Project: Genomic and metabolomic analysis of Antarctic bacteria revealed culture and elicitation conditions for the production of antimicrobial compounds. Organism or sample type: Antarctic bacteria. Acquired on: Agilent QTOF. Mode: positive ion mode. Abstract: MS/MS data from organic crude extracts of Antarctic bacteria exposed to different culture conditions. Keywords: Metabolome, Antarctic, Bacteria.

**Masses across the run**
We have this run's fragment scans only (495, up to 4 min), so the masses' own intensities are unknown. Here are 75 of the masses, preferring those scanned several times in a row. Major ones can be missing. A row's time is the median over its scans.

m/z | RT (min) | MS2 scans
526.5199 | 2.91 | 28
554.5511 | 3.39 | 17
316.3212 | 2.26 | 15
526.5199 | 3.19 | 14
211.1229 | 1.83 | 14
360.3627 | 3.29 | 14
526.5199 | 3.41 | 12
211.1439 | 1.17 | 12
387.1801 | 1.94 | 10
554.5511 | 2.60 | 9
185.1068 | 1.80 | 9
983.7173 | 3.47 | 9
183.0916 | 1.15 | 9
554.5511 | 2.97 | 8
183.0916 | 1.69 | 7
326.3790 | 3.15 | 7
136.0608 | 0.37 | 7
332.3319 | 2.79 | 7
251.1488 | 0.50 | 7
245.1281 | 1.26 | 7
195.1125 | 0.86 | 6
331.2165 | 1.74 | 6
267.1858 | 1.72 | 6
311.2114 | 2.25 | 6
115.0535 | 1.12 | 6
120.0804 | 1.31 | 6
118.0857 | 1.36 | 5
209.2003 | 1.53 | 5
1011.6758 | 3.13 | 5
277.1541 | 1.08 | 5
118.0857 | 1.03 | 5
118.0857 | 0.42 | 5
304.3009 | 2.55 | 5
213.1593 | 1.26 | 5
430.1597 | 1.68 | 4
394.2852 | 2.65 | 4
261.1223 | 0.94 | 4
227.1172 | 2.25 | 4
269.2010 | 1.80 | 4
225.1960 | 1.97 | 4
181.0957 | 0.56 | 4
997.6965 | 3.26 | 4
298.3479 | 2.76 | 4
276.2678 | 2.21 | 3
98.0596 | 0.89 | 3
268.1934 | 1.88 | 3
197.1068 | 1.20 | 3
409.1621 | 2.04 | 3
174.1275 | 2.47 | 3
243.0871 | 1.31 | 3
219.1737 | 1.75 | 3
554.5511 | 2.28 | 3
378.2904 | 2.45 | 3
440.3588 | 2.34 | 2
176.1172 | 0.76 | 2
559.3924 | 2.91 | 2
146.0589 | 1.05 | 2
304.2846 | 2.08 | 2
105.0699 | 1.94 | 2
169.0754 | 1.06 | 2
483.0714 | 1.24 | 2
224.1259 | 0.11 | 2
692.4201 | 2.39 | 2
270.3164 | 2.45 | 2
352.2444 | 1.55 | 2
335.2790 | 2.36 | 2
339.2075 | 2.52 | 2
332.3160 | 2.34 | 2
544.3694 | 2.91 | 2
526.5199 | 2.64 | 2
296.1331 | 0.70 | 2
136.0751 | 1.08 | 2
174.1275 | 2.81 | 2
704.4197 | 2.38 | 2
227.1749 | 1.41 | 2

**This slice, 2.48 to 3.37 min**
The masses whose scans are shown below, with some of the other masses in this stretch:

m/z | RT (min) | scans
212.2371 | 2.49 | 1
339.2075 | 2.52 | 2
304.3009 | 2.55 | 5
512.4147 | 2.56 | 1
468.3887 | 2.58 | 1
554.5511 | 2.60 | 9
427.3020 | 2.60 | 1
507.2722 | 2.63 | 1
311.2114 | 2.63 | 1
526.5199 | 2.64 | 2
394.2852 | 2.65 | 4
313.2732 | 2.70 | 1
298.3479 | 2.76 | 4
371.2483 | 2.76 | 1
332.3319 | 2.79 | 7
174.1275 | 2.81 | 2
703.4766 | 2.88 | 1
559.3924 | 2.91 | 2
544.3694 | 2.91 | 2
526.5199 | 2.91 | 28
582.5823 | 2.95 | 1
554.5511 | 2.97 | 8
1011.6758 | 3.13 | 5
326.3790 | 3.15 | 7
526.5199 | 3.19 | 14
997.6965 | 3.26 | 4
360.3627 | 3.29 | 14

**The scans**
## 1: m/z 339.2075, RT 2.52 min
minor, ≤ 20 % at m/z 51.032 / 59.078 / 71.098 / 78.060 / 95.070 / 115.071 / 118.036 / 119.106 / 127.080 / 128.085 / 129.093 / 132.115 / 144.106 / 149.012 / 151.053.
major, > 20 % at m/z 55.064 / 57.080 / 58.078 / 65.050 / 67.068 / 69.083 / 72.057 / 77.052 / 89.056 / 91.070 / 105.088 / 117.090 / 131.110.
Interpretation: Tentative composition C21H27N2O2+. A better scan would help confirm this. Much of the strong signal is not assigned to this ion.

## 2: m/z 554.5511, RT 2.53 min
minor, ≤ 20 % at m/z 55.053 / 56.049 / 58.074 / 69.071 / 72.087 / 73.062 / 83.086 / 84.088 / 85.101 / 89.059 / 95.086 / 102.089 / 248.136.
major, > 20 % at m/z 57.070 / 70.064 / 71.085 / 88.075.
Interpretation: Tentative composition C35H72NO3+. (p = 0.88).
Fragment ions:
  55.053 = C4H7+
  57.070 = C4H9+
  69.071 = C5H9+
  71.085 = C5H11+
  83.086 = C6H11+
  85.101 = C6H13+

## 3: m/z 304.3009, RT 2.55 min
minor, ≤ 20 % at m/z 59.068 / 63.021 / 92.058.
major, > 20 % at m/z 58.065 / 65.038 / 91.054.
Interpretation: [M]+ of C21H38N; probably Benzododecinium, CCCCCCCCCCCC[N+](C)(C)Cc1ccccc1 or a near isomer. (p = 0.90). Class: Benzene and substituted derivatives.
Fragment ions:
  58.065 = C3H8N+
  65.038 = C5H5+
  91.054 = C7H7+

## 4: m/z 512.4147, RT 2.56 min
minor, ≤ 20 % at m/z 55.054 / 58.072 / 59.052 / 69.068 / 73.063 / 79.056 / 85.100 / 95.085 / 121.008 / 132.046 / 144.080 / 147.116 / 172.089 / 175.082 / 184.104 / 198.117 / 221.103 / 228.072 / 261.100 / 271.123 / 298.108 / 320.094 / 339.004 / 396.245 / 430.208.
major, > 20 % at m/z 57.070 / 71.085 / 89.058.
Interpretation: Tentative composition C26H58NO8+. (p = 0.58).
Fragment ions:
  55.054 = C4H7+
  57.070 = C4H9+
  71.085 = C5H11+
  73.063 = C4H9O+
  85.100 = C6H13+
  89.058 = C4H9O2+
  95.085 = C7H11+
  147.116 = C11H15+
  221.103 = C9H17O6+
Candidates for C26H54O8 [M+NH4]+, with the chance of each:
  Dodecylheptaglycol, CCCCCCCCCCCCOCCOCCOCCOCCOCCOCCOCCO: 0.48
  none of these: 0.52

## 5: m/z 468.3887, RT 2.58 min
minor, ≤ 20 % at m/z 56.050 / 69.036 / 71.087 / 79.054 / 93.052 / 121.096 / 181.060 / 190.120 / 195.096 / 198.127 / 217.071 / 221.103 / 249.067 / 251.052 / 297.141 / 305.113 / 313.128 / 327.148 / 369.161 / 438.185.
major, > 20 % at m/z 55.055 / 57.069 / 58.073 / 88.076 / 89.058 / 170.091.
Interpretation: Ion formula C24H54NO7+; adduct and structure open. A better scan would help confirm this. (p = 0.91).
Fragment ions:
  55.055 = C4H7+
  57.069 = C4H9+
  71.087 = C5H11+
  79.054 = C6H7+
  221.103 = C9H17O6+

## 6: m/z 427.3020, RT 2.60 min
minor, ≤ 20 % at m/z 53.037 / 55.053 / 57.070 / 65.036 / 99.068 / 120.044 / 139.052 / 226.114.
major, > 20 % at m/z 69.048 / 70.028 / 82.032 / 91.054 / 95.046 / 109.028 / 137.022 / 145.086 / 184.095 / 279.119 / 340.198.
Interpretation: By mass alone: 70.028 C3H4NO+, 57.070 C4H9+, 55.053 C4H7+.

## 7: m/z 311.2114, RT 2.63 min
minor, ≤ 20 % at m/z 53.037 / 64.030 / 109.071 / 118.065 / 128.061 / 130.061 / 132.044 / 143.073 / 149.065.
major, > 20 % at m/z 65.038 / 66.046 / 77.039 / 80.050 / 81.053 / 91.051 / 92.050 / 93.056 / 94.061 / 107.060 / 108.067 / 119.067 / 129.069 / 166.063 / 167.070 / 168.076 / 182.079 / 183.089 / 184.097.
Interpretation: Ion formula C20H27N2O+; adduct and structure open. (p = 0.94).
Fragment ions:
  53.037 = C4H5+
  65.038 = C5H5+
  77.039 = C6H5+
  80.050 = C5H6N+
  92.050 = C6H6N+
  107.060 = C6H7N2+
  118.065 = C8H8N+
  129.069 = C10H9+
  132.044 = C8H6NO+
  166.063 = C12H8N+

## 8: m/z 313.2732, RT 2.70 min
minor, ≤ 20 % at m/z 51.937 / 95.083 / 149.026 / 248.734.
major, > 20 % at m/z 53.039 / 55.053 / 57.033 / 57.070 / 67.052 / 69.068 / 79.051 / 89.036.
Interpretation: Ion formula C19H37O3+; adduct and structure open. A better scan would help confirm this. (p = 0.95).
Fragment ions:
  53.039 = C4H5+
  55.053 = C4H7+
  57.033 = C3H5O+
  57.070 = C4H9+

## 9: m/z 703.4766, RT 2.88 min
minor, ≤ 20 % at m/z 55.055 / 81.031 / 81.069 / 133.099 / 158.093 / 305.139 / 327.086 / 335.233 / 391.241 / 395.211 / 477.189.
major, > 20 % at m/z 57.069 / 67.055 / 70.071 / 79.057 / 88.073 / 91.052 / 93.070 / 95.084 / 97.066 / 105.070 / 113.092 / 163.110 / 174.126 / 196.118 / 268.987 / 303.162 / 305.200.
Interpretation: By mass alone: 105.070 C8H9+, 97.066 C6H9O+, 93.070 C7H9+, 67.055 C5H7+, 57.069 C4H9+, 55.055 C4H7+.

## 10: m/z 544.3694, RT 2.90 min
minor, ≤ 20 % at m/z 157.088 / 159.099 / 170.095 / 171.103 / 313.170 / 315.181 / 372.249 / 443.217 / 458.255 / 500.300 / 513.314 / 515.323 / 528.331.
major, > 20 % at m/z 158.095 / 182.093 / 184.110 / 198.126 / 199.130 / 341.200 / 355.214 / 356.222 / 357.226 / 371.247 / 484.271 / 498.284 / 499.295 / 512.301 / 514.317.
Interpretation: Tentative composition C38H46N3+. (p = 0.68).
Fragment ions:
  158.095 = C11H12N+
  170.095 = C12H12N+
  184.110 = C13H14N+
  198.126 = C14H16N+
  313.170 = C22H21N2+
  341.200 = C24H25N2+
  355.214 = C25H27N2+
  371.247 = C26H31N2+
  458.255 = C32H32N3+ loss of C6H14
  514.317 = C36H40N3+ loss of C2H6
  528.331 = C37H42N3+ loss of CH4
Candidates for C38H45N3 [M+H]+, with the chance of each:
  CC1=CC(C)(C)Nc2ccc(Cc3cc(Cc4ccc5c(c4)C(C)=CC(C)(C)N5)c4c(c3)C(C)=CC(C)(C)N4)cc21: 0.11
  CC1=CC(C)(C)Nc2ccc(C(C)(c3ccc4c(c3)C(C)=CC(C)(C)N4)c3ccc4c(c3)C(C)=CC(C)(C)N4)cc21 (in silico): 0.10
  none of these: 0.79

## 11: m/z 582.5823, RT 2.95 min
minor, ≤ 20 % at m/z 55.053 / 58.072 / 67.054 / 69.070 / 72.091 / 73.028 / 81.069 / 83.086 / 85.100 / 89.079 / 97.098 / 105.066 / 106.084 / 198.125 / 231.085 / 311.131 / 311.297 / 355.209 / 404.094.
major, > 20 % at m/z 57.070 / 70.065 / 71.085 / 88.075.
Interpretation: Tentative formulas, best first: C37H76NO3+ 0.60. Top candidate: [M+H]+ of C37H75NO3. Under C37H76NO3+: peaks explained: 311.297 C20H39O2+, 88.075 C4H10NO+, 85.100 C6H13+, 83.086 C6H11+, 81.069 C6H9+, 73.028 C3H5O2+, 71.085 C5H11+, 70.065 C4H8N+, 69.070 C5H9+, 67.054 C5H7+, 57.070 C4H9+, 55.053 C4H7+.

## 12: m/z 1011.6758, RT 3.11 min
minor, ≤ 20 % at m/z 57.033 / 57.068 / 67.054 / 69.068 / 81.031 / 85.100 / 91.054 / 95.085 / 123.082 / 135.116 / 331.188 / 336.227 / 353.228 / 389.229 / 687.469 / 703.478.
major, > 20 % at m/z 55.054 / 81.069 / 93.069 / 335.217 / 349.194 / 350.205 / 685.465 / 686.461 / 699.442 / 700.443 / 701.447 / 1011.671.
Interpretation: Tentative composition C57H96NaO13+.
Fragment ions:
  55.054 = C4H7+
  57.033 = C3H5O+
  67.054 = C5H7+
  81.031 = C3H6NaO+
  85.100 = C6H13+
  91.054 = C7H7+
  95.085 = C7H11+
  135.116 = C10H15+
  1011.671 = C57H96NaO13+ (precursor)

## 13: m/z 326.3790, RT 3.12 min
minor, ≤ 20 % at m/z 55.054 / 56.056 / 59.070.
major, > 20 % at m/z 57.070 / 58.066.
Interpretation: Likely formula C22H48N ([M]+, ion C22H48N+). (p = 0.85). Class: Organonitrogen compounds.
Fragment ions:
  55.054 = C4H7+
  57.070 = C4H9+
  58.066 = C3H8N+

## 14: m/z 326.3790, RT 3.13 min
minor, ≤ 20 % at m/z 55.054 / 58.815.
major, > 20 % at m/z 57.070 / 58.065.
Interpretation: Likely formula C22H48N ([M]+, ion C22H48N+). A better scan would help confirm this. (p = 0.79).
Fragment ions:
  55.054 = C4H7+
  57.070 = C4H9+
  58.065 = C3H8N+
Candidates for C22H48N [M]+, with the chance of each:
  Didecyl-dimethylammonium, CCCCCCCCCC[N+](C)(C)CCCCCCCCCC: 0.21
  none of these: 0.79

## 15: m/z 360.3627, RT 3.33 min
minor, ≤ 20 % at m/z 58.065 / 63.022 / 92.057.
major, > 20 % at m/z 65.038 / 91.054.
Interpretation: Cetalkonium, CCCCCCCCCCCCCCCC[N+](C)(C)Cc1ccccc1 or a close isomer (C25H46N, [M]+). (p = 0.91). Class: Benzene and substituted derivatives.
Fragment ions:
  58.065 = C3H8N+
  63.022 = C5H3+
  65.038 = C5H5+
  91.054 = C7H7+

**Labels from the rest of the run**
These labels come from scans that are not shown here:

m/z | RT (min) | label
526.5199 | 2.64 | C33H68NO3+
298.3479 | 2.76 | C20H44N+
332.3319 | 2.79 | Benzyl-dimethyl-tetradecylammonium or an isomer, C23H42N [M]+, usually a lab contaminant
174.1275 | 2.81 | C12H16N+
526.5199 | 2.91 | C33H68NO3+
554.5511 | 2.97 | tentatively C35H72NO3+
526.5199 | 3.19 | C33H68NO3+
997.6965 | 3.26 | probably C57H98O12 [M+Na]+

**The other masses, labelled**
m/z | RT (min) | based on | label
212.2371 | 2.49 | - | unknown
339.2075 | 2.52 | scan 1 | tentatively C21H27N2O2+ (the spectrum may be mixed)
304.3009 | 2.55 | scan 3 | likely Benzododecinium or an isomer, C21H38N [M]+, usually a lab contaminant
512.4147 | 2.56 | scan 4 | tentatively C26H58NO8+
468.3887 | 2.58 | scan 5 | probably C24H54NO7+
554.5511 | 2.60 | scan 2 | tentatively C35H72NO3+
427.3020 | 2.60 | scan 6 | unknown
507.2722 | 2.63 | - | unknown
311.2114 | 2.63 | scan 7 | C20H27N2O+
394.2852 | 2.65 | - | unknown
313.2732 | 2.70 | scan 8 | probably C19H37O3+
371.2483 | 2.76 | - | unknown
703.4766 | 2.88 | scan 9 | unknown
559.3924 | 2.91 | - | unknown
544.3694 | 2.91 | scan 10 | tentatively C38H46N3+
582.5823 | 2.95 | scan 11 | unknown
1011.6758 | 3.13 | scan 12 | tentatively C57H96NaO13+
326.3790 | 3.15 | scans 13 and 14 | probably C22H48N [M]+
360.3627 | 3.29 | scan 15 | Cetalkonium or an isomer, C25H46N [M]+, usually a lab contaminant